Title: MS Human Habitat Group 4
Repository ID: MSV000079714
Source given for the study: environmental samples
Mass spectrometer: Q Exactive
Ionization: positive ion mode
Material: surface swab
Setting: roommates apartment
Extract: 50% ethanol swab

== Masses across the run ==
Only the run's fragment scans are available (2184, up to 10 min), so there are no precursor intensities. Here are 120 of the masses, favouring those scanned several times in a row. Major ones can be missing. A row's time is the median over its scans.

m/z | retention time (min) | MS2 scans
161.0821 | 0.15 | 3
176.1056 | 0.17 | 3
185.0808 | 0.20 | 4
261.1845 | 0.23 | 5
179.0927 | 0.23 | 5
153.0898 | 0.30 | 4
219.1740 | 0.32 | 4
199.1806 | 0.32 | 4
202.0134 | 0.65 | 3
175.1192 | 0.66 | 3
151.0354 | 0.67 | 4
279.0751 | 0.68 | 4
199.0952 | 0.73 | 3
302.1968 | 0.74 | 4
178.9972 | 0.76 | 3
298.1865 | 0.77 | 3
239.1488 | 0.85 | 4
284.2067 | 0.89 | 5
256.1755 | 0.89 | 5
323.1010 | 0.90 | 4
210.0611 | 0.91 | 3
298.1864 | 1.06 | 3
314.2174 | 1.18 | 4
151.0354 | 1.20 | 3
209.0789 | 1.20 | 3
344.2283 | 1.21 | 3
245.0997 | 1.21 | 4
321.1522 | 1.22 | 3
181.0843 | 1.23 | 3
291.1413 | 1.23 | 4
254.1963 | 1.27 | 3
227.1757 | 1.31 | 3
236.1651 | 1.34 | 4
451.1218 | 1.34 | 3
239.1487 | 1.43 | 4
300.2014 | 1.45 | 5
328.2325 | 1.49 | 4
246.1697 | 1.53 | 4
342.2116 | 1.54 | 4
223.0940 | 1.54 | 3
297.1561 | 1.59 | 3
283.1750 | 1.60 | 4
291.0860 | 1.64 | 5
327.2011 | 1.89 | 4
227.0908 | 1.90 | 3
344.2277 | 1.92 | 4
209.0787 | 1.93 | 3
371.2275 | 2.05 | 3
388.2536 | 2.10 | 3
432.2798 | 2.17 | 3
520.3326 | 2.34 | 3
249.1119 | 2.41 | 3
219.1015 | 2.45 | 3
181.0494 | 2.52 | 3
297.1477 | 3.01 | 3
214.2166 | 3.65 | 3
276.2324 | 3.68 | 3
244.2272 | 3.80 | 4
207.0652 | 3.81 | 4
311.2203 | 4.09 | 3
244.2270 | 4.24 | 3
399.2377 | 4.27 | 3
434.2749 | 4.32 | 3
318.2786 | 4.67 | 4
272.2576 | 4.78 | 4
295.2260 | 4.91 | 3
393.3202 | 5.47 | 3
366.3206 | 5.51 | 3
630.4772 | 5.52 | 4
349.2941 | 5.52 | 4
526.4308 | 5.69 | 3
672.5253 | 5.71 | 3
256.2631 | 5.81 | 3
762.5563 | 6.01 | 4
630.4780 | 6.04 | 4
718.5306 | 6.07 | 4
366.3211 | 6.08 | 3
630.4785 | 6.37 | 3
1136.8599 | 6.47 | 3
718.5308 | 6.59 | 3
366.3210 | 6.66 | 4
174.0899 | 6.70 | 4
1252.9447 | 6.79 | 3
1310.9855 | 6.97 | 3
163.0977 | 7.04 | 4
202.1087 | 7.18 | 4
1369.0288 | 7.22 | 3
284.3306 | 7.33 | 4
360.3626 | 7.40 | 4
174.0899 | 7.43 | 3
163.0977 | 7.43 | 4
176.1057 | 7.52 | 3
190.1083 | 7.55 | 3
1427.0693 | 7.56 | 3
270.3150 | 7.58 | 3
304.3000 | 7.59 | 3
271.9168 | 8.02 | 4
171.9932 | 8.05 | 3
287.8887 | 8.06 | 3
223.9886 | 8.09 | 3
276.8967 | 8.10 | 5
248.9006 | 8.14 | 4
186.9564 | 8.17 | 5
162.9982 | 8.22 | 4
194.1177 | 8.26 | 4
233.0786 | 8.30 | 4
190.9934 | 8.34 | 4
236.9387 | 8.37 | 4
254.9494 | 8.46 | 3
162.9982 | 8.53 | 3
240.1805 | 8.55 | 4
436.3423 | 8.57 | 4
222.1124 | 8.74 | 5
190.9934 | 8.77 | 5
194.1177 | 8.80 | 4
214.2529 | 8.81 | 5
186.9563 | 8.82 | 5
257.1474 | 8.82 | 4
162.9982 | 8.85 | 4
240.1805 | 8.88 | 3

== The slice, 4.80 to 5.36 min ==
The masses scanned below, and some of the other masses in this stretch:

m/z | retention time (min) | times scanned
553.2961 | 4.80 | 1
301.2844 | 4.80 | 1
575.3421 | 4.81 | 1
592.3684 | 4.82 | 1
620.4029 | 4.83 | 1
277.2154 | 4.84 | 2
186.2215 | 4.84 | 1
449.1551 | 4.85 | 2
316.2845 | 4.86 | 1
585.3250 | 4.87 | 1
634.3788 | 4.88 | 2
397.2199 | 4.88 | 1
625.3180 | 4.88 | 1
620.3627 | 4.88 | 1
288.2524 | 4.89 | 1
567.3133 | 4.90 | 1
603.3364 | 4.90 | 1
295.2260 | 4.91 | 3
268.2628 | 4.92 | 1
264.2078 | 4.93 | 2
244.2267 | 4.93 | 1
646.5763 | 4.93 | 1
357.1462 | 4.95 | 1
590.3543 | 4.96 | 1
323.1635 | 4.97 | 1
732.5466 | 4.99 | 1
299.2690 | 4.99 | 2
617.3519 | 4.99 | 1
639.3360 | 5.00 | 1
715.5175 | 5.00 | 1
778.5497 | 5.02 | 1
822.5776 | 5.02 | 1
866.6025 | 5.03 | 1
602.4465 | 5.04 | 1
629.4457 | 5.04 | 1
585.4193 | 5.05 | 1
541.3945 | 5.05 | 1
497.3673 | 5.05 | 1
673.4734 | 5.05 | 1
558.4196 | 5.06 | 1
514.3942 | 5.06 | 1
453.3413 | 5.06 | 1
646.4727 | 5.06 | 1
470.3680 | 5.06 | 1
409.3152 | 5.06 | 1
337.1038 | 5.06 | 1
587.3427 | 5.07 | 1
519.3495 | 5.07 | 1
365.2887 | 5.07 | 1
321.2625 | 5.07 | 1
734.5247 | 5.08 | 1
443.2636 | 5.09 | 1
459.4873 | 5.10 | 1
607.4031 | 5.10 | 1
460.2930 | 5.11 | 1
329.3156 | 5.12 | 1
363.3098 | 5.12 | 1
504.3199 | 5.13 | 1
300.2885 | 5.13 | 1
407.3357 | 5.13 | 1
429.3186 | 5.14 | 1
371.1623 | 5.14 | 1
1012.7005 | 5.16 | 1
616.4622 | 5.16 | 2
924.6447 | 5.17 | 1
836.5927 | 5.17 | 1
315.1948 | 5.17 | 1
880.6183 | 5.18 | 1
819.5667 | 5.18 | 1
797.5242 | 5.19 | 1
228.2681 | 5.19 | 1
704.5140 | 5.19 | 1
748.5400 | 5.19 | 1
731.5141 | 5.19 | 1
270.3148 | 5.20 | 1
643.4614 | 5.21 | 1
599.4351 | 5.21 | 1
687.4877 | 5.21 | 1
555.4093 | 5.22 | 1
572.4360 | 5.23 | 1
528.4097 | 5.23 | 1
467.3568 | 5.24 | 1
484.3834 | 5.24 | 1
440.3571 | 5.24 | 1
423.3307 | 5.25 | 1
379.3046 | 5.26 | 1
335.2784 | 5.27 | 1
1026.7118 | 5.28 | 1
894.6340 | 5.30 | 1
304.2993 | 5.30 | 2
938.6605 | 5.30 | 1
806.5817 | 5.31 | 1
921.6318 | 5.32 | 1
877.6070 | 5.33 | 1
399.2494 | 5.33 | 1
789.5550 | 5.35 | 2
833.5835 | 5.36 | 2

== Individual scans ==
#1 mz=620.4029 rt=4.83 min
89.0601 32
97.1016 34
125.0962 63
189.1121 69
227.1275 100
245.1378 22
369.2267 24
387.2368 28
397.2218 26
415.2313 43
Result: By mass alone: 125.0962 C8H13O+, 97.1016 C7H13+, 89.0601 C4H9O2+. Commonly read as 89.0601 (polyethylene glycol unit), though other structures fit.

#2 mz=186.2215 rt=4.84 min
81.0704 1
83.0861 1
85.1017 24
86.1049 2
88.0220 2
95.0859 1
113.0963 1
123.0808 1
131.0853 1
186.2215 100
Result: The ion is C12H28N+. Confidence 1.00. Likely class: Organonitrogen compounds.
Assigned peaks: 186.2215 C12H28N+ precursor; 85.1017 C6H13+

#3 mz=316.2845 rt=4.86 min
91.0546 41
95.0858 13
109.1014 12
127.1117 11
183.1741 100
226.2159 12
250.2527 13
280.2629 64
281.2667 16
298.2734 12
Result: C18H38NO3+; most likely C18H37NO3 as [M+H]+. No structure assigned. Confidence 0.80.
Assigned peaks: 298.2734 C18H36NO2+ (loss of H2O); 280.2629 C18H34NO+ (loss of 2 H2O); 250.2527 C17H32N+; 226.2159 C14H28NO+ (loss of C4H10O2); 183.1741 C12H23O+; 127.1117 C8H15O+; 109.1014 C8H13+; 95.0858 C7H11+; 91.0546 C7H7+

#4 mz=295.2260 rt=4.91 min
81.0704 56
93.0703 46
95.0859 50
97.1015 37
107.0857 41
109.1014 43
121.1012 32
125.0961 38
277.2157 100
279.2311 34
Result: The ion is C18H31O3+. Confidence 1.00.
Assigned peaks: 277.2157 C18H29O2+ (loss of H2O); 125.0961 C8H13O+; 121.1012 C9H13+; 109.1014 C8H13+; 107.0857 C8H11+; 97.1015 C7H13+; 95.0859 C7H11+; 93.0703 C7H9+; 81.0704 C6H9+

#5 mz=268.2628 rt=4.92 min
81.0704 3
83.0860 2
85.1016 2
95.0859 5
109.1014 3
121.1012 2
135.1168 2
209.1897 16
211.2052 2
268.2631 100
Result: The ion is C17H34NO+. Confidence 0.96.
Assigned peaks: 268.2631 C17H34NO+ precursor; 211.2052 C14H27O+ (loss of C3H7N); 209.1897 C14H25O+ (loss of C3H9N); 135.1168 C10H15+; 121.1012 C9H13+; 109.1014 C8H13+; 95.0859 C7H11+; 85.1016 C6H13+; 83.0860 C6H11+; 81.0704 C6H9+

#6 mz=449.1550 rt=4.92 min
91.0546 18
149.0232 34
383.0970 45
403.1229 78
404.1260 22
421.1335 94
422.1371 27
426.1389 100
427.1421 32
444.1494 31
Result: By mass alone: 91.0546 C7H7+. Commonly read as 91.0546 (benzyl or tropylium), though other structures fit.

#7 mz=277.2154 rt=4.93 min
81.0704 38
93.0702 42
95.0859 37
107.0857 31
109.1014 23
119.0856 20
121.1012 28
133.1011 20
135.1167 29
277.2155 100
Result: The ion is C18H29O2+. Confidence 1.00.
Assigned peaks: 277.2155 C18H29O2+ precursor; 135.1167 C10H15+; 121.1012 C9H13+; 119.0856 C9H11+; 109.1014 C8H13+; 107.0857 C8H11+; 95.0859 C7H11+; 93.0702 C7H9+; 81.0704 C6H9+

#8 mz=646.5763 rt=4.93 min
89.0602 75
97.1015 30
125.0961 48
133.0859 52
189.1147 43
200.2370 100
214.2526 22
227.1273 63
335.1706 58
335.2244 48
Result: By mass alone: 97.1015 C7H13+, 89.0602 C4H9O2+. Commonly read as 89.0602 (polyethylene glycol unit), though other structures fit.

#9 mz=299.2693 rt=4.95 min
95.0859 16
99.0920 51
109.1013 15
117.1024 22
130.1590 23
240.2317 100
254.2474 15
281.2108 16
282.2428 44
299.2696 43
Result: Best ion formula, uncertain: C17H35N2O2+. Confidence 0.81.
Assigned peaks: 299.2696 C17H35N2O2+ precursor; 282.2428 C17H32NO2+ (loss of NH3); 254.2474 C16H32NO+ (loss of CH3NO); 240.2317 C15H30NO+ (loss of C2H5NO); 130.1590 C8H20N+; 117.1024 C5H13N2O+; 109.1013 C8H13+; 99.0920 C5H11N2+; 95.0859 C7H11+
Ranked candidates for C17H34N2O2 [M+H]+: N-[(2S)-1-amino-3-methyl-1-oxobutan-2-yl]dodecanamide, CCCCCCCCCCCC(=O)NC(C(N)=O)C(C)C 20%; N'-butyltridecanediamide, CCCCNC(=O)CCCCCCCCCCCC(N)=O 3%; none of these 77%

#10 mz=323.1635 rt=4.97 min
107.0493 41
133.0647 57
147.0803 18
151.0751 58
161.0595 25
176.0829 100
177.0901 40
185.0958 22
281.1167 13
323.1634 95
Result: The ion is best explained as C21H23O3+.
Assigned peaks: 323.1634 C21H23O3+ precursor; 281.1167 C18H17O3+ (loss of C3H6); 185.0958 C13H13O+; 177.0901 C11H13O2+; 176.0829 C11H12O2+•; 161.0595 C10H9O2+; 151.0751 C9H11O2+; 147.0803 C10H11O+; 133.0647 C9H9O+; 107.0493 C7H7O+

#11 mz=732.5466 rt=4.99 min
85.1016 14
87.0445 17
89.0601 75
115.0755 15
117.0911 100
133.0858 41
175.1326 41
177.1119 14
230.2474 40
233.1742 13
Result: The ion is C36H78NO13+. Confidence 0.98. Likely class: Organooxygen compounds.
Assigned peaks: 233.1742 C12H25O4+; 230.2474 C14H32NO+; 177.1119 C8H17O4+; 175.1326 C9H19O3+; 117.0911 C6H13O2+; 115.0755 C6H11O2+; 89.0601 C4H9O2+; 87.0445 C4H7O2+; 85.1016 C6H13+

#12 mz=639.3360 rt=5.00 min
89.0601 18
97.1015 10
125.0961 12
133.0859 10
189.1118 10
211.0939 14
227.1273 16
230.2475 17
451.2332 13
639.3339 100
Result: Best ion formula, uncertain: C31H52NaO12+. Confidence 0.62.
Assigned peaks: 639.3339 C31H52NaO12+ precursor; 451.2332 C24H35O8+; 227.1273 C12H19O4+; 211.0939 C9H16NaO4+; 189.1118 C9H17O4+; 125.0961 C8H13O+; 97.1015 C7H13+; 89.0601 C4H9O2+

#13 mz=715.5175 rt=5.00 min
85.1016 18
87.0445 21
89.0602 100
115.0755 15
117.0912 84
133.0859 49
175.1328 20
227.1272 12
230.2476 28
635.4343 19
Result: Tentatively PPG (12), CC(O)COC(C)COC(C)COC(C)COC(C)COC(C)COC(C)COC(C)COC(C)COC(C)COC(C)COC(C)CO (C36H74O13, [M+H]+). Confidence 0.59. Likely class: Organooxygen compounds. This scan alone may not settle the call.
Assigned peaks: 635.4343 C33H63O11+; 227.1272 C12H19O4+; 175.1328 C9H19O3+; 117.0912 C6H13O2+; 115.0755 C6H11O2+; 89.0602 C4H9O2+; 87.0445 C4H7O2+; 85.1016 C6H13+
Ranked candidates for C36H74O13 [M+H]+: PPG (12), CC(O)COC(C)COC(C)COC(C)COC(C)COC(C)COC(C)COC(C)COC(C)COC(C)COC(C)COC(C)CO 59%; none of these 41%

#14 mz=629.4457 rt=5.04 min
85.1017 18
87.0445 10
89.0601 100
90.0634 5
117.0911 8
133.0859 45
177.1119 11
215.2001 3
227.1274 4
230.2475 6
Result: The ion is C31H65O12+. Confidence 0.95. Likely class: Organooxygen compounds.
Assigned peaks: 177.1119 C8H17O4+; 117.0911 C6H13O2+; 89.0601 C4H9O2+; 87.0445 C4H7O2+; 85.1017 C6H13+

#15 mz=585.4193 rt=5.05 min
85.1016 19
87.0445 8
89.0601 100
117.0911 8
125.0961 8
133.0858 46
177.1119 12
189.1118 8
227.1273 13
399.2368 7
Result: C29H61O11+; most likely C29H60O11 as [M+H]+. No structure assigned. Confidence 0.98.
Assigned peaks: 227.1273 C12H19O4+; 189.1118 C9H17O4+; 177.1119 C8H17O4+; 125.0961 C8H13O+; 117.0911 C6H13O2+; 89.0601 C4H9O2+; 87.0445 C4H7O2+; 85.1016 C6H13+
Ranked candidates for C29H60O11 [M+H]+: CCCCCCCCCOCCOCCOCCOCCOCCOCCOCCOCCOCCOCCO 37%; none of these 63%

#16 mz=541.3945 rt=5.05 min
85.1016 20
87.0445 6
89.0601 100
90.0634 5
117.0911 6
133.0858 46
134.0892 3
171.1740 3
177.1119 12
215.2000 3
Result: The ion is C27H57O10+. Another ion of the same compound would help confirm this. Confidence 0.97.
Assigned peaks: 177.1119 C8H17O4+; 117.0911 C6H13O2+; 89.0601 C4H9O2+; 87.0445 C4H7O2+; 85.1016 C6H13+

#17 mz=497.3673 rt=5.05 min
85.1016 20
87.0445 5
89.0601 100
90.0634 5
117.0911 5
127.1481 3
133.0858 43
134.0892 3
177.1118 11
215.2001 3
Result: The ion is C25H53O9+. Confidence 0.99. Likely class: Organooxygen compounds.
Assigned peaks: 177.1118 C8H17O4+; 117.0911 C6H13O2+; 89.0601 C4H9O2+; 87.0445 C4H7O2+; 85.1016 C6H13+

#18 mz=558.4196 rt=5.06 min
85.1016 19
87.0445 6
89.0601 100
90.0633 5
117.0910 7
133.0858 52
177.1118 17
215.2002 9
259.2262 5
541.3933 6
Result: Tentatively CCCCCCCCCOCCOCCOCCOCCOCCOCCOCCOCCOCCO (C27H56O10, [M+NH4]+). Confidence 0.70. Likely class: Organooxygen compounds.
Assigned peaks: 541.3933 C27H57O10+ (loss of NH3); 259.2262 C15H31O3+; 215.2002 C13H27O2+; 177.1118 C8H17O4+; 117.0910 C6H13O2+; 89.0601 C4H9O2+; 87.0445 C4H7O2+; 85.1016 C6H13+
Ranked candidates for C27H56O10 [M+NH4]+: CCCCCCCCCOCCOCCOCCOCCOCCOCCOCCOCCOCCO 70%; none of these 30%

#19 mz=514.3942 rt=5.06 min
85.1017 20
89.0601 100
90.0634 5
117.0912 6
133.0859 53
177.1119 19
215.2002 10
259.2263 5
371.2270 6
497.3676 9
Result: Tentatively CCCCCCCCCOCCOCCOCCOCCOCCOCCOCCOCCO (C25H52O9, [M+NH4]+). Confidence 0.65. Likely class: Organooxygen compounds.
Assigned peaks: 497.3676 C25H53O9+ (loss of NH3); 371.2270 C16H35O9+; 259.2263 C15H31O3+; 215.2002 C13H27O2+; 177.1119 C8H17O4+; 117.0912 C6H13O2+; 89.0601 C4H9O2+; 85.1017 C6H13+
Ranked candidates for C25H52O9 [M+NH4]+: CCCCCCCCCOCCOCCOCCOCCOCCOCCOCCOCCO 65%; none of these 35%

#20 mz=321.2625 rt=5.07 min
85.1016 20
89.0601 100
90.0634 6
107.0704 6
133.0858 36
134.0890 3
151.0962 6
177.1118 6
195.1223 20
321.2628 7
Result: C17H37O5+; most likely C17H36O5 as [M+H]+. No structure assigned. Confidence 1.00. Likely class: Organooxygen compounds.
Assigned peaks: 321.2628 C17H37O5+ precursor; 195.1223 C8H19O5+; 151.0962 C6H15O4+; 107.0704 C4H11O3+; 85.1016 C6H13+
Ranked candidates for C17H36O5 [M+H]+: 2-[2-[2-(2-nonoxyethoxy)ethoxy]ethoxy]ethanol, CCCCCCCCCOCCOCCOCCOCCO 49%; 2-[2-[2-[2-(7-methyloctoxy)ethoxy]ethoxy]ethoxy]ethanol, CC(C)CCCCCCOCCOCCOCCOCCO 4%; 2-[2-[2-[2-(2-methyloctoxy)ethoxy]ethoxy]ethoxy]ethanol, CCCCCCC(C)COCCOCCOCCOCCO 4%; 2-[2-[2-[2-(3-methyloctoxy)ethoxy]ethoxy]ethoxy]ethanol, CCCCCC(C)CCOCCOCCOCCOCCO 4%; 2-[2-[2-[2-(6-methyloctoxy)ethoxy]ethoxy]ethoxy]ethanol, CCC(C)CCCCCOCCOCCOCCOCCO 3%; none of these 36%

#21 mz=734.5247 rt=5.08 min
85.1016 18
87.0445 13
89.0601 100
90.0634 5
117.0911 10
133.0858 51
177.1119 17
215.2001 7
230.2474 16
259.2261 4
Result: C35H76NO14+; most likely C35H72O14 as [M+NH4]+. No structure assigned. Confidence 0.92. Likely class: Organooxygen compounds.
Assigned peaks: 259.2261 C15H31O3+; 230.2474 C14H32NO+; 215.2001 C13H27O2+; 177.1119 C8H17O4+; 117.0911 C6H13O2+; 89.0601 C4H9O2+; 87.0445 C4H7O2+; 85.1016 C6H13+
Ranked candidates for C35H72O14 [M+NH4]+: CCCCCCCCCOCCOCCOCCOCCOCCOCCOCCOCCOCCOCCOCCOCCOCCO 48%; none of these 52%

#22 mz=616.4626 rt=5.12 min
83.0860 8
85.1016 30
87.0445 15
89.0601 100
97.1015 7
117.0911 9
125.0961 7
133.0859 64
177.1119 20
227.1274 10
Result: C30H66NO11+; most likely C30H62O11 as [M+NH4]+. No structure assigned. Confidence 0.94.
Assigned peaks: 227.1274 C12H19O4+; 177.1119 C8H17O4+; 125.0961 C8H13O+; 117.0911 C6H13O2+; 97.1015 C7H13+; 89.0601 C4H9O2+; 87.0445 C4H7O2+; 85.1016 C6H13+; 83.0860 C6H11+
Ranked candidates for C30H62O11 [M+NH4]+: CCCCCCCCCCOCCOCCOCCOCCOCCOCCOCCOCCOCCOCCO 46%; none of these 54%

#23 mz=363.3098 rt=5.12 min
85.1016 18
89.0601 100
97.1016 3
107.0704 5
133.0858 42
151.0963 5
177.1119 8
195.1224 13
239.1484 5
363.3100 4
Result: [M+H]+ of C20H42O5; a weak lead is 3,6,9,12-Tetraoxatetracosan-1-ol, CCCCCCCCCCCCOCCOCCOCCOCCO or something close to it. Confidence 0.58. Likely class: Organooxygen compounds.
Assigned peaks: 363.3100 C20H43O5+ precursor; 195.1224 C8H19O5+; 151.0963 C6H15O4+; 107.0704 C4H11O3+; 85.1016 C6H13+
Ranked candidates for C20H42O5 [M+H]+: 3,6,9,12-Tetraoxatetracosan-1-ol, CCCCCCCCCCCCOCCOCCOCCOCCO 30%; 2-[2-[2-[2-(3-methylundecoxy)ethoxy]ethoxy]ethoxy]ethanol, CCCCCCCCC(C)CCOCCOCCOCCOCCO 3%; none of these 67%

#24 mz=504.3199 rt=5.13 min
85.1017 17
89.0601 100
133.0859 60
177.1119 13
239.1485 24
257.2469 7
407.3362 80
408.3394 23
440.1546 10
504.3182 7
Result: [M+NH4]+ of C22H46O9S; probably C12-alkyl-5-ethoxy-sulfate, CCCCCCCCCCCCOCCOCCOCCOCCOCCOS(=O)(=O)O or a near isomer. Confidence 0.73. Likely class: Organic sulfuric acids and derivatives.
Assigned peaks: 504.3182 C22H50NO9S+ precursor; 407.3362 C22H47O6+ (loss of H3NO3S); 257.2469 C16H33O2+; 239.1485 C10H23O6+; 177.1119 C8H17O4+; 89.0601 C4H9O2+; 85.1017 C6H13+

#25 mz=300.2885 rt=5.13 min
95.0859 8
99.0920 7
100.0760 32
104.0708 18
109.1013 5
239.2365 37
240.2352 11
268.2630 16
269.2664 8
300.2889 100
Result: C18H38NO2+; most likely C18H37NO2 as [M+H]+. No structure assigned. Confidence 0.85.
Assigned peaks: 300.2889 C18H38NO2+ precursor; 268.2630 C17H34NO+ (loss of CH4O); 239.2365 C16H31O+ (loss of C2H7NO); 109.1013 C8H13+; 104.0708 C4H10NO2+; 100.0760 C5H10NO+; 95.0859 C7H11+

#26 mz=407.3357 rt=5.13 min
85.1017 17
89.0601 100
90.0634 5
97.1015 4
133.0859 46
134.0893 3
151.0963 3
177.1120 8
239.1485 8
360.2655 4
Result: Level 3: C22H46O6 | [M+H]+ | Laureth-5 or isomer | CCCCCCCCCCCCOCCOCCOCCOCCOCCO Chain, branch and double-bond positions are not determined. (Organic oxygen compounds / Organooxygen compounds).
Assigned peaks: 239.1485 C10H23O6+; 151.0963 C6H15O4+; 97.1015 C7H13+; 85.1017 C6H13+

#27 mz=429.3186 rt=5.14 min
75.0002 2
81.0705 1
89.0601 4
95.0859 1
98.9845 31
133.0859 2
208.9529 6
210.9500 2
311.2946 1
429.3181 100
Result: Comes out with scan 26, and together they fit one molecule, C22H46O6, as [M+H]+ there and [M+Na]+ here. [M+Na]+ of C22H46O6; a weak lead is Laureth-5, CCCCCCCCCCCCOCCOCCOCCOCCOCCO or something close to it. Another ion of the same compound would help confirm this. Confidence 0.69.
Assigned peaks: 429.3181 C22H46NaO6+ precursor; 95.0859 C7H11+

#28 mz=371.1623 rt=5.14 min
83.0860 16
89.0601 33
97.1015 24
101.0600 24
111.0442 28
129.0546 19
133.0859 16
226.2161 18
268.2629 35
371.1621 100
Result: By mass alone: 111.0442 C6H7O2+, 101.0600 C5H9O2+, 97.1015 C7H13+, 89.0601 C4H9O2+, 83.0860 C6H11+. Commonly read as 89.0601 (polyethylene glycol unit), though other structures fit.

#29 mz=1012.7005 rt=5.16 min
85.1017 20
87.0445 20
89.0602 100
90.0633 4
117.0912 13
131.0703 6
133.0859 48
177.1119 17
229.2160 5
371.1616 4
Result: C48H102NO20+; most likely C48H98O20 as [M+NH4]+. No structure assigned. Confidence 0.78.
Assigned peaks: 229.2160 C14H29O2+; 177.1119 C8H17O4+; 131.0703 C6H11O3+; 117.0912 C6H13O2+; 89.0602 C4H9O2+; 87.0445 C4H7O2+; 85.1017 C6H13+
Ranked candidates for C48H98O20 [M+NH4]+: CCCCCCCCCCOCCOCCOCCOCCOCCOCCOCCOCCOCCOCCOCCOCCOCCOCCOCCOCCOCCOCCOCCO 46%; none of these 54%

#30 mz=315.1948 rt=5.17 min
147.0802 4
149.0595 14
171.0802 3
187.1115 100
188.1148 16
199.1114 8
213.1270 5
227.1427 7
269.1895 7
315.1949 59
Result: 1,4a-dimethyl-9-oxo-7-propan-2-yl-3,4,10,10a-tetrahydro-2H-phenanthrene-1-carboxylic acid, C20H26O3, [M+H]+, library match (level 2). SMILES CC(C)c1ccc2c(c1)C(=O)CC1C(C)(C(=O)O)CCCC21C.
Assigned peaks: 315.1949 C20H27O3+ precursor; 269.1895 C19H25O+ (loss of CH2O2); 227.1427 C16H19O+ (loss of C4H8O2); 213.1270 C15H17O+; 199.1114 C14H15O+; 187.1115 C13H15O+; 171.0802 C12H11O+; 147.0802 C10H11O+

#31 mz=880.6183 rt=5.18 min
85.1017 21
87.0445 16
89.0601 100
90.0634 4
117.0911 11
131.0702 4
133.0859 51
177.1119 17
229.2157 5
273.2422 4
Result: C42H90NO17+; most likely C42H86O17 as [M+NH4]+. No structure assigned. Confidence 0.95. Likely class: Organooxygen compounds.
Assigned peaks: 229.2157 C14H29O2+; 177.1119 C8H17O4+; 131.0702 C6H11O3+; 117.0911 C6H13O2+; 89.0601 C4H9O2+; 87.0445 C4H7O2+; 85.1017 C6H13+

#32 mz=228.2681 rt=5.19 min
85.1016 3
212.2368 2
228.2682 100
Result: The ion is C15H34N+. Confidence 1.00.
Assigned peaks: 228.2682 C15H34N+ precursor; 212.2368 C14H30N+ (loss of CH4); 85.1016 C6H13+

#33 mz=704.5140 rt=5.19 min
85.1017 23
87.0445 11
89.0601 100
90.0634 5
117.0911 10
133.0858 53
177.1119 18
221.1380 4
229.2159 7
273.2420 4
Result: [M+NH4]+ of C34H70O13; a weak lead is CCCCCCCCCCOCCOCCOCCOCCOCCOCCOCCOCCOCCOCCOCCOCCO or something close to it. Confidence 0.54. Likely class: Organooxygen compounds.
Assigned peaks: 273.2420 C16H33O3+; 229.2159 C14H29O2+; 177.1119 C8H17O4+; 117.0911 C6H13O2+; 89.0601 C4H9O2+; 87.0445 C4H7O2+; 85.1017 C6H13+

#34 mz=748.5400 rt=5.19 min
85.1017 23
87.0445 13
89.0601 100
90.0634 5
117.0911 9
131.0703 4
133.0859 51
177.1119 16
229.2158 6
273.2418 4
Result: [M+NH4]+ of C36H74O14; a weak lead is CCCCCCCCCCOCCOCCOCCOCCOCCOCCOCCOCCOCCOCCOCCOCCOCCO or something close to it. Confidence 0.58. Likely class: Organooxygen compounds.
Assigned peaks: 229.2158 C14H29O2+; 177.1119 C8H17O4+; 117.0911 C6H13O2+; 89.0601 C4H9O2+; 87.0445 C4H7O2+; 85.1017 C6H13+

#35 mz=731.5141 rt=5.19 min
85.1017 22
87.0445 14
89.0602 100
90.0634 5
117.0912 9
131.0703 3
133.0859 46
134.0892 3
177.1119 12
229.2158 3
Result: Comes out with scan 34, and together they fit one molecule, C36H74O14, as [M+NH4]+ there and [M+H]+ here. The ion is then C36H75O14+.
Assigned peaks: 177.1119 C8H17O4+; 117.0912 C6H13O2+; 89.0602 C4H9O2+; 87.0445 C4H7O2+; 85.1017 C6H13+

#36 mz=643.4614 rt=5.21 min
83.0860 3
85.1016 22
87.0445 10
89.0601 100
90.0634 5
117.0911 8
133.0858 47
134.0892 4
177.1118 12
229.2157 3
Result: The ion is C32H67O12+. Confidence 0.98.
Assigned peaks: 177.1118 C8H17O4+; 117.0911 C6H13O2+; 89.0601 C4H9O2+; 87.0445 C4H7O2+; 85.1016 C6H13+

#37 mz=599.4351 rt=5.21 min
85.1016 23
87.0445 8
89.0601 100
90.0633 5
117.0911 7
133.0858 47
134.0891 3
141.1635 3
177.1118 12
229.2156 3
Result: Appears at about the same time as scan 22, and together they fit one molecule, C30H62O11, as [M+NH4]+ there and [M+H]+ here. [M+H]+ of C30H62O11; a weak lead is CCCCCCCCCCOCCOCCOCCOCCOCCOCCOCCOCCOCCOCCO or something close to it. Confidence 0.58. Likely class: Organooxygen compounds.
Assigned peaks: 177.1118 C8H17O4+; 117.0911 C6H13O2+; 89.0601 C4H9O2+; 87.0445 C4H7O2+; 85.1016 C6H13+

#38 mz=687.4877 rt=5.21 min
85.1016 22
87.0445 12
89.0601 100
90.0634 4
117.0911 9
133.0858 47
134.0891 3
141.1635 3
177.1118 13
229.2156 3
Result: Elutes with scan 33, and the two masses fit one molecule, C34H70O13, as [M+NH4]+ there and [M+H]+ here. The ion is then C34H71O13+.
Assigned peaks: 177.1118 C8H17O4+; 117.0911 C6H13O2+; 89.0601 C4H9O2+; 87.0445 C4H7O2+; 85.1016 C6H13+

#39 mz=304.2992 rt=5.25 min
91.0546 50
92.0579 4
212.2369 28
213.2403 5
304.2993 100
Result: Benzododecinium, CCCCCCCCCCCC[N+](C)(C)Cc1ccccc1 or a close isomer (C21H38N, [M]+). Confidence 0.97.
Assigned peaks: 304.2993 C21H38N+ precursor; 212.2369 C14H30N+ (loss of C7H8); 91.0546 C7H7+

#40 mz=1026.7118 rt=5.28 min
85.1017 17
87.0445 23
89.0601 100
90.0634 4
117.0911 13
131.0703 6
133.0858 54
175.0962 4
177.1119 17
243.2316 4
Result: Best ion formula, uncertain: C49H104NO20+. Confidence 0.70.
Assigned peaks: 243.2316 C15H31O2+; 177.1119 C8H17O4+; 131.0703 C6H11O3+; 117.0911 C6H13O2+; 89.0601 C4H9O2+; 87.0445 C4H7O2+; 85.1017 C6H13+
Ranked candidates for C49H100O20 [M+NH4]+: CCCCCCCCCCCOCCOCCOCCOCCOCCOCCOCCOCCOCCOCCOCCOCCOCCOCCOCCOCCOCCOCCOCCO 45%; none of these 55%

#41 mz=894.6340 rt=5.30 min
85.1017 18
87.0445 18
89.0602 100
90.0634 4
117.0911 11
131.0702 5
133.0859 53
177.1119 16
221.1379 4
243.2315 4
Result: [M+NH4]+ of C43H88O17; probably CCCCCCCCCCCOCCOCCOCCOCCOCCOCCOCCOCCOCCOCCOCCOCCOCCOCCOCCOCCO or a near isomer. Confidence 0.70. Likely class: Organooxygen compounds.
Assigned peaks: 243.2315 C15H31O2+; 177.1119 C8H17O4+; 131.0702 C6H11O3+; 117.0911 C6H13O2+; 89.0602 C4H9O2+; 87.0445 C4H7O2+; 85.1017 C6H13+

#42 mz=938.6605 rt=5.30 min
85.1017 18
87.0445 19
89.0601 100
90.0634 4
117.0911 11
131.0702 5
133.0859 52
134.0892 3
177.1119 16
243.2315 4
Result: [M+NH4]+ of C45H92O18; a weak lead is CCCCCCCCCCCOCCOCCOCCOCCOCCOCCOCCOCCOCCOCCOCCOCCOCCOCCOCCOCCOCCO or something close to it. Confidence 0.52. Likely class: Organooxygen compounds.
Assigned peaks: 243.2315 C15H31O2+; 177.1119 C8H17O4+; 131.0702 C6H11O3+; 117.0911 C6H13O2+; 89.0601 C4H9O2+; 87.0445 C4H7O2+; 85.1017 C6H13+

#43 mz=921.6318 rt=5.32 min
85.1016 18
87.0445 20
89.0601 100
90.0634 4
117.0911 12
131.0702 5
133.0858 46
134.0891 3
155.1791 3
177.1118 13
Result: Elutes with scan 42, and together they fit one molecule, C45H92O18, as [M+NH4]+ there and [M+H]+ here. The ion is then C45H93O18+.
Assigned peaks: 177.1118 C8H17O4+; 131.0702 C6H11O3+; 117.0911 C6H13O2+; 89.0601 C4H9O2+; 87.0445 C4H7O2+; 85.1016 C6H13+

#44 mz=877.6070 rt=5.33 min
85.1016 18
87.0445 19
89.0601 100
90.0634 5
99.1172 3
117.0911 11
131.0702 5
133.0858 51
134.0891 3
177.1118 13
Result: Appears at about the same time as scan 41, and the two masses fit one molecule, C43H88O17, as [M+NH4]+ there and [M+H]+ here. The ion is then C43H89O17+.
Assigned peaks: 177.1118 C8H17O4+; 131.0702 C6H11O3+; 117.0911 C6H13O2+; 89.0601 C4H9O2+; 87.0445 C4H7O2+; 85.1016 C6H13+

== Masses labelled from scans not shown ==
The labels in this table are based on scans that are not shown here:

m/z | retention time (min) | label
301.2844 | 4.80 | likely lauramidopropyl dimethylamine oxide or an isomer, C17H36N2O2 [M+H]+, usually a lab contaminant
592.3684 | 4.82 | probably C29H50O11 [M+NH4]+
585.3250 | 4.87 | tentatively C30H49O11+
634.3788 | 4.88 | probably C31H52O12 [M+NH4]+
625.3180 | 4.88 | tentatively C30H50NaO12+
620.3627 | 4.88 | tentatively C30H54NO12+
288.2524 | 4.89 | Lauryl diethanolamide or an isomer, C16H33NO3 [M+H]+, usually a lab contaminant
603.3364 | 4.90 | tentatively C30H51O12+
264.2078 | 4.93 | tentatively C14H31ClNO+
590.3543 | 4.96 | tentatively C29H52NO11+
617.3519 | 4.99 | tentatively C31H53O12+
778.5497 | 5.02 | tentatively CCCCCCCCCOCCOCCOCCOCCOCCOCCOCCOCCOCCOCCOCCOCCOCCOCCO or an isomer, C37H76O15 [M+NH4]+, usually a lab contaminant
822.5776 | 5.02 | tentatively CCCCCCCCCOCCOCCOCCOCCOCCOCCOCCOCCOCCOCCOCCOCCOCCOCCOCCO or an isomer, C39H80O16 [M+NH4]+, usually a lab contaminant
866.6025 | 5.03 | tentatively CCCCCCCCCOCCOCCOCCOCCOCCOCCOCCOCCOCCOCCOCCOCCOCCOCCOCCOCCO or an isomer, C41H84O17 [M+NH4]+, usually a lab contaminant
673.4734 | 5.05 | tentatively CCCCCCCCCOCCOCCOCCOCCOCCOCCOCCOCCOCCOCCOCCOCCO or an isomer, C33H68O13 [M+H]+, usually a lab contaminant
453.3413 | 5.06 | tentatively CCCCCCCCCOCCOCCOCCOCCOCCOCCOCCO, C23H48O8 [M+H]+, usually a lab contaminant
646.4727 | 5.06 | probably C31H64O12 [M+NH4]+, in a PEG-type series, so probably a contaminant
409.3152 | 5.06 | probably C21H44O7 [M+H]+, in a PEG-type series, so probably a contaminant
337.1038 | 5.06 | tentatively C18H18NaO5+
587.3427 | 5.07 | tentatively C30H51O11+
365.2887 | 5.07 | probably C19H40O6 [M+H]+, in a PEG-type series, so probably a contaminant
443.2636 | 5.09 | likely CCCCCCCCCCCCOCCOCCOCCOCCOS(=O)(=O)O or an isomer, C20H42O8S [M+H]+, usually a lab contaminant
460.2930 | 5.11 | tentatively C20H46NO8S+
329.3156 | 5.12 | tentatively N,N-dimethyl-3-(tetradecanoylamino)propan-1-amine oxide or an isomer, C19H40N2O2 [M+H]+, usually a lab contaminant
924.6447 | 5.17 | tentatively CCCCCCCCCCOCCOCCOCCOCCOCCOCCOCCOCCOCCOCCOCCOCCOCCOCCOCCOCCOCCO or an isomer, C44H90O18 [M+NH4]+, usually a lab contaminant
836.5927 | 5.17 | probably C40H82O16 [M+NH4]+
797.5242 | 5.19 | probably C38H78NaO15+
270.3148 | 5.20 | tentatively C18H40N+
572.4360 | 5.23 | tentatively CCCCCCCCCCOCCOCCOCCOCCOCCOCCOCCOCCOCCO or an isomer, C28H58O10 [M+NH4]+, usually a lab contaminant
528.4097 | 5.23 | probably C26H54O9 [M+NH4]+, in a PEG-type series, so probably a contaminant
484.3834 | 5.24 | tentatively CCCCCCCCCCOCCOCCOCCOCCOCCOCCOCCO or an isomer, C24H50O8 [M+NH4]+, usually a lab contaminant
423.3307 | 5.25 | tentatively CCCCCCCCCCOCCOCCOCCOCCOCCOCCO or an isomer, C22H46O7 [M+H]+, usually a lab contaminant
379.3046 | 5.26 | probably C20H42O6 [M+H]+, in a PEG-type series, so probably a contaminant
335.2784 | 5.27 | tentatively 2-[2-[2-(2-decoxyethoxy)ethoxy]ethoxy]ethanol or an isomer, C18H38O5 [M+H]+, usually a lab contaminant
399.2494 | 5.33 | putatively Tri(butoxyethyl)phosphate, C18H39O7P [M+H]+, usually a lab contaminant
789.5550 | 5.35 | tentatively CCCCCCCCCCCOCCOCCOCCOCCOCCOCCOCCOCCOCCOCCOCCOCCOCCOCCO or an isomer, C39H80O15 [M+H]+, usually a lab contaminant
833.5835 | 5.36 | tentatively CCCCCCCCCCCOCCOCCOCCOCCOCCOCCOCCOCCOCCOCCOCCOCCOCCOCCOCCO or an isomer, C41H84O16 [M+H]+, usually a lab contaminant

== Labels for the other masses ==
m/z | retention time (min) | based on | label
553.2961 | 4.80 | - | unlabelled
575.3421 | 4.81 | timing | probably [M+H]+ of the molecule that gives 592.3684 (C29H50O11)
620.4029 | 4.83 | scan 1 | unlabelled
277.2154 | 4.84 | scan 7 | C18H29O2+
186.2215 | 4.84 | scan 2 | C12H28N+
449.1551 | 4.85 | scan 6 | unlabelled
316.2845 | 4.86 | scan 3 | probably C18H37NO3 [M+H]+
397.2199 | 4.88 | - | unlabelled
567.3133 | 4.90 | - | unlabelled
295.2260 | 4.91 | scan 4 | C18H31O3+
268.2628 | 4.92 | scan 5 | C17H34NO+
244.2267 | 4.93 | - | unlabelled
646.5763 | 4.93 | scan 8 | unlabelled
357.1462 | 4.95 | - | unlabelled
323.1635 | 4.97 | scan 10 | C21H23O3+
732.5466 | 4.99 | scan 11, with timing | probably [M+NH4]+ of the molecule that gives 715.5175 (tentatively PPG (12)), usually a lab contaminant
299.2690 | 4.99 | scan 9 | tentatively C17H35N2O2+
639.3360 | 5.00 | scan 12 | tentatively C31H52NaO12+
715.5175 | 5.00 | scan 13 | tentatively PPG (12), C36H74O13 [M+H]+, usually a lab contaminant
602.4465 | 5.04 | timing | probably [M+NH4]+ of the molecule that gives 585.4193 (C29H60O11), in a PEG-type series, so probably a contaminant
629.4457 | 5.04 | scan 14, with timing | probably [M+H]+ of the molecule that gives 646.4727 (C31H64O12), in a PEG-type series, so probably a contaminant
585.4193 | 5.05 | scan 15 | probably C29H60O11 [M+H]+, in a PEG-type series, so probably a contaminant
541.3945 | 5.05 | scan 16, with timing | probably [M+H]+ of the molecule that gives 558.4196 (tentatively CCCCCCCCCOCCOCCOCCOCCOCCOCCOCCOCCOCCO), usually a lab contaminant
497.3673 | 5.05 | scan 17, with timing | probably [M+H]+ of the molecule that gives 514.3942 (tentatively CCCCCCCCCOCCOCCOCCOCCOCCOCCOCCOCCO), usually a lab contaminant
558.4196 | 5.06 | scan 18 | tentatively CCCCCCCCCOCCOCCOCCOCCOCCOCCOCCOCCOCCO, C27H56O10 [M+NH4]+, usually a lab contaminant
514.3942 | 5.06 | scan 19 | tentatively CCCCCCCCCOCCOCCOCCOCCOCCOCCOCCOCCO, C25H52O9 [M+NH4]+, usually a lab contaminant
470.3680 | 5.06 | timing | probably [M+NH4]+ of the molecule that gives 453.3413 (tentatively CCCCCCCCCOCCOCCOCCOCCOCCOCCOCCO), usually a lab contaminant
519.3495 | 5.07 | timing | probably [M+Na]+ of the molecule that gives 514.3942 (tentatively CCCCCCCCCOCCOCCOCCOCCOCCOCCOCCOCCO), usually a lab contaminant
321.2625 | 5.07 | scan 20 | probably C17H36O5 [M+H]+, in a PEG-type series, so probably a contaminant
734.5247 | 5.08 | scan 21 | probably C35H72O14 [M+NH4]+, in a PEG-type series, so probably a contaminant
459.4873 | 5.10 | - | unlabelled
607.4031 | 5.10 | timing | probably [M+Na]+ of the molecule that gives 585.4193 (C29H60O11), in a PEG-type series, so probably a contaminant
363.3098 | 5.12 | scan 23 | tentatively 3,6,9,12-Tetraoxatetracosan-1-ol or an isomer, C20H42O5 [M+H]+, usually a lab contaminant
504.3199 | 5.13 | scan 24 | likely C12-alkyl-5-ethoxy-sulfate or an isomer, C22H46O9S [M+NH4]+, usually a lab contaminant
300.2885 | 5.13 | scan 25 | probably C18H37NO2 [M+H]+
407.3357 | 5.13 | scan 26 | tentatively Laureth-5 or an isomer, C22H46O6 [M+H]+, usually a lab contaminant
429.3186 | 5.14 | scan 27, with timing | probably [M+Na]+ of the molecule that gives 407.3357 (tentatively Laureth-5 or an isomer), usually a lab contaminant
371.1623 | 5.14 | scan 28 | unlabelled
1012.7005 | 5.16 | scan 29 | probably C48H98O20 [M+NH4]+
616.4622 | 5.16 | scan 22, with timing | probably [M+NH4]+ of the molecule that gives 599.4351 (tentatively CCCCCCCCCCOCCOCCOCCOCCOCCOCCOCCOCCOCCOCCO or an isomer), usually a lab contaminant
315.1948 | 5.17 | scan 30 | putatively 1,4a-dimethyl-9-oxo-7-propan-2-yl-3,4,10,10a-tetrahydro-2H-phenanthrene-1-carboxylic acid, C20H26O3 [M+H]+
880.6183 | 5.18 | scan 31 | probably C42H86O17 [M+NH4]+
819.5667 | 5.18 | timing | probably [M+H]+ of the molecule that gives 836.5927 (C40H82O16)
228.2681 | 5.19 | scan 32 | C15H34N+
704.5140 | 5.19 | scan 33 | tentatively CCCCCCCCCCOCCOCCOCCOCCOCCOCCOCCOCCOCCOCCOCCOCCO or an isomer, C34H70O13 [M+NH4]+, usually a lab contaminant
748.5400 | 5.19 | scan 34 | tentatively CCCCCCCCCCOCCOCCOCCOCCOCCOCCOCCOCCOCCOCCOCCOCCOCCO or an isomer, C36H74O14 [M+NH4]+, usually a lab contaminant
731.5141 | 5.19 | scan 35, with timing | probably [M+H]+ of the molecule that gives 748.5400 (C36H74O14), usually a lab contaminant
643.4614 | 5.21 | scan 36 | C32H67O12+, in a PEG-type series, so probably a contaminant
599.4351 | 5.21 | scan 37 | tentatively CCCCCCCCCCOCCOCCOCCOCCOCCOCCOCCOCCOCCOCCO or an isomer, C30H62O11 [M+H]+, usually a lab contaminant
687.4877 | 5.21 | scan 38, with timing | probably [M+H]+ of the molecule that gives 704.5140 (C34H70O13), usually a lab contaminant
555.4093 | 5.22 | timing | probably [M+H]+ of the molecule that gives 572.4360 (tentatively CCCCCCCCCCOCCOCCOCCOCCOCCOCCOCCOCCOCCO or an isomer), usually a lab contaminant
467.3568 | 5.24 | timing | probably [M+H]+ of the molecule that gives 484.3834 (tentatively CCCCCCCCCCOCCOCCOCCOCCOCCOCCOCCO or an isomer), usually a lab contaminant
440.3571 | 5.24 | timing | probably [M+NH4]+ of the molecule that gives 423.3307 (tentatively CCCCCCCCCCOCCOCCOCCOCCOCCOCCO or an isomer), usually a lab contaminant
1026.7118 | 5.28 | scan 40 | tentatively C49H104NO20+, in a PEG-type series, so probably a contaminant
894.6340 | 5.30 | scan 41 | likely CCCCCCCCCCCOCCOCCOCCOCCOCCOCCOCCOCCOCCOCCOCCOCCOCCOCCOCCOCCO or an isomer, C43H88O17 [M+NH4]+, usually a lab contaminant
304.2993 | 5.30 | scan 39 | Benzododecinium or an isomer, C21H38N [M]+, usually a lab contaminant
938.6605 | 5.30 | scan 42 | tentatively CCCCCCCCCCCOCCOCCOCCOCCOCCOCCOCCOCCOCCOCCOCCOCCOCCOCCOCCOCCOCCO or an isomer, C45H92O18 [M+NH4]+, usually a lab contaminant
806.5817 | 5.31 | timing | probably [M+NH4]+ of the molecule that gives 789.5550 (C39H80O15), usually a lab contaminant
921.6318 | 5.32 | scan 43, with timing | probably [M+H]+ of the molecule that gives 938.6605 (C45H92O18), usually a lab contaminant
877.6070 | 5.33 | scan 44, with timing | probably [M+H]+ of the molecule that gives 894.6340 (C43H88O17), usually a lab contaminant

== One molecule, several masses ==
- At 4.82 min, 2 masses probably come from one molecule, C29H50O11: 592.3684 [M+NH4]+ and 575.3421 [M+H]+.
- At 5.00 min, 2 masses probably come from one molecule, tentatively PPG (12) (C36H74O13), usually a lab contaminant: 715.5175 [M+H]+ and 732.5466 [M+NH4]+.
- At 5.05 min, 3 masses probably come from one molecule, C29H60O11, in a PEG-type series, so probably a contaminant: 585.4193 [M+H]+, 607.4031 [M+Na]+ and 602.4465 [M+NH4]+.
- At 5.06 min, 2 masses probably come from one molecule, tentatively CCCCCCCCCOCCOCCOCCOCCOCCOCCOCCOCCOCCO (C27H56O10), usually a lab contaminant: 558.4196 [M+NH4]+ and 541.3945 [M+H]+.
- At 5.06 min, 3 masses probably come from one molecule, tentatively CCCCCCCCCOCCOCCOCCOCCOCCOCCOCCOCCO (C25H52O9), usually a lab contaminant: 514.3942 [M+NH4]+, 497.3673 [M+H]+ and 519.3495 [M+Na]+.
- At 5.06 min, 2 masses probably come from one molecule, tentatively CCCCCCCCCOCCOCCOCCOCCOCCOCCOCCO (C23H48O8), usually a lab contaminant: 453.3413 [M+H]+ and 470.3680 [M+NH4]+.
- At 5.06 min, 2 masses probably come from one molecule, C31H64O12, in a PEG-type series, so probably a contaminant: 646.4727 [M+NH4]+ and 629.4457 [M+H]+.
- At 5.13 min, 2 masses probably come from one molecule, tentatively Laureth-5 or an isomer (C22H46O6), usually a lab contaminant: 407.3357 [M+H]+ and 429.3186 [M+Na]+.
- At 5.17 min, 2 masses probably come from one molecule, C40H82O16: 836.5927 [M+NH4]+ and 819.5667 [M+H]+.
- At 5.19 min, 2 masses probably come from one molecule, tentatively CCCCCCCCCCOCCOCCOCCOCCOCCOCCOCCOCCOCCOCCOCCOCCO or an isomer (C34H70O13), usually a lab contaminant: 704.5140 [M+NH4]+ and 687.4877 [M+H]+.
- At 5.19 min, 2 masses probably come from one molecule, tentatively CCCCCCCCCCOCCOCCOCCOCCOCCOCCOCCOCCOCCOCCOCCOCCOCCO or an isomer (C36H74O14), usually a lab contaminant: 748.5400 [M+NH4]+ and 731.5141 [M+H]+.
- At 5.21 min, 2 masses probably come from one molecule, tentatively CCCCCCCCCCOCCOCCOCCOCCOCCOCCOCCOCCOCCOCCO or an isomer (C30H62O11), usually a lab contaminant: 599.4351 [M+H]+ and 616.4622 [M+NH4]+.
- At 5.23 min, 2 masses probably come from one molecule, tentatively CCCCCCCCCCOCCOCCOCCOCCOCCOCCOCCOCCOCCO or an isomer (C28H58O10), usually a lab contaminant: 572.4360 [M+NH4]+ and 555.4093 [M+H]+.
- At 5.24 min, 2 masses probably come from one molecule, tentatively CCCCCCCCCCOCCOCCOCCOCCOCCOCCOCCO or an isomer (C24H50O8), usually a lab contaminant: 484.3834 [M+NH4]+ and 467.3568 [M+H]+.
- At 5.25 min, 2 masses probably come from one molecule, tentatively CCCCCCCCCCOCCOCCOCCOCCOCCOCCO or an isomer (C22H46O7), usually a lab contaminant: 423.3307 [M+H]+ and 440.3571 [M+NH4]+.
- At 5.30 min, 2 masses probably come from one molecule, likely CCCCCCCCCCCOCCOCCOCCOCCOCCOCCOCCOCCOCCOCCOCCOCCOCCOCCOCCOCCO or an isomer (C43H88O17), usually a lab contaminant: 894.6340 [M+NH4]+ and 877.6070 [M+H]+.
- At 5.30 min, 2 masses probably come from one molecule, tentatively CCCCCCCCCCCOCCOCCOCCOCCOCCOCCOCCOCCOCCOCCOCCOCCOCCOCCOCCOCCOCCO or an isomer (C45H92O18), usually a lab contaminant: 938.6605 [M+NH4]+ and 921.6318 [M+H]+.
- At 5.35 min, 2 masses probably come from one molecule, tentatively CCCCCCCCCCCOCCOCCOCCOCCOCCOCCOCCOCCOCCOCCOCCOCCOCCOCCO or an isomer (C39H80O15), usually a lab contaminant: 789.5550 [M+H]+ and 806.5817 [M+NH4]+.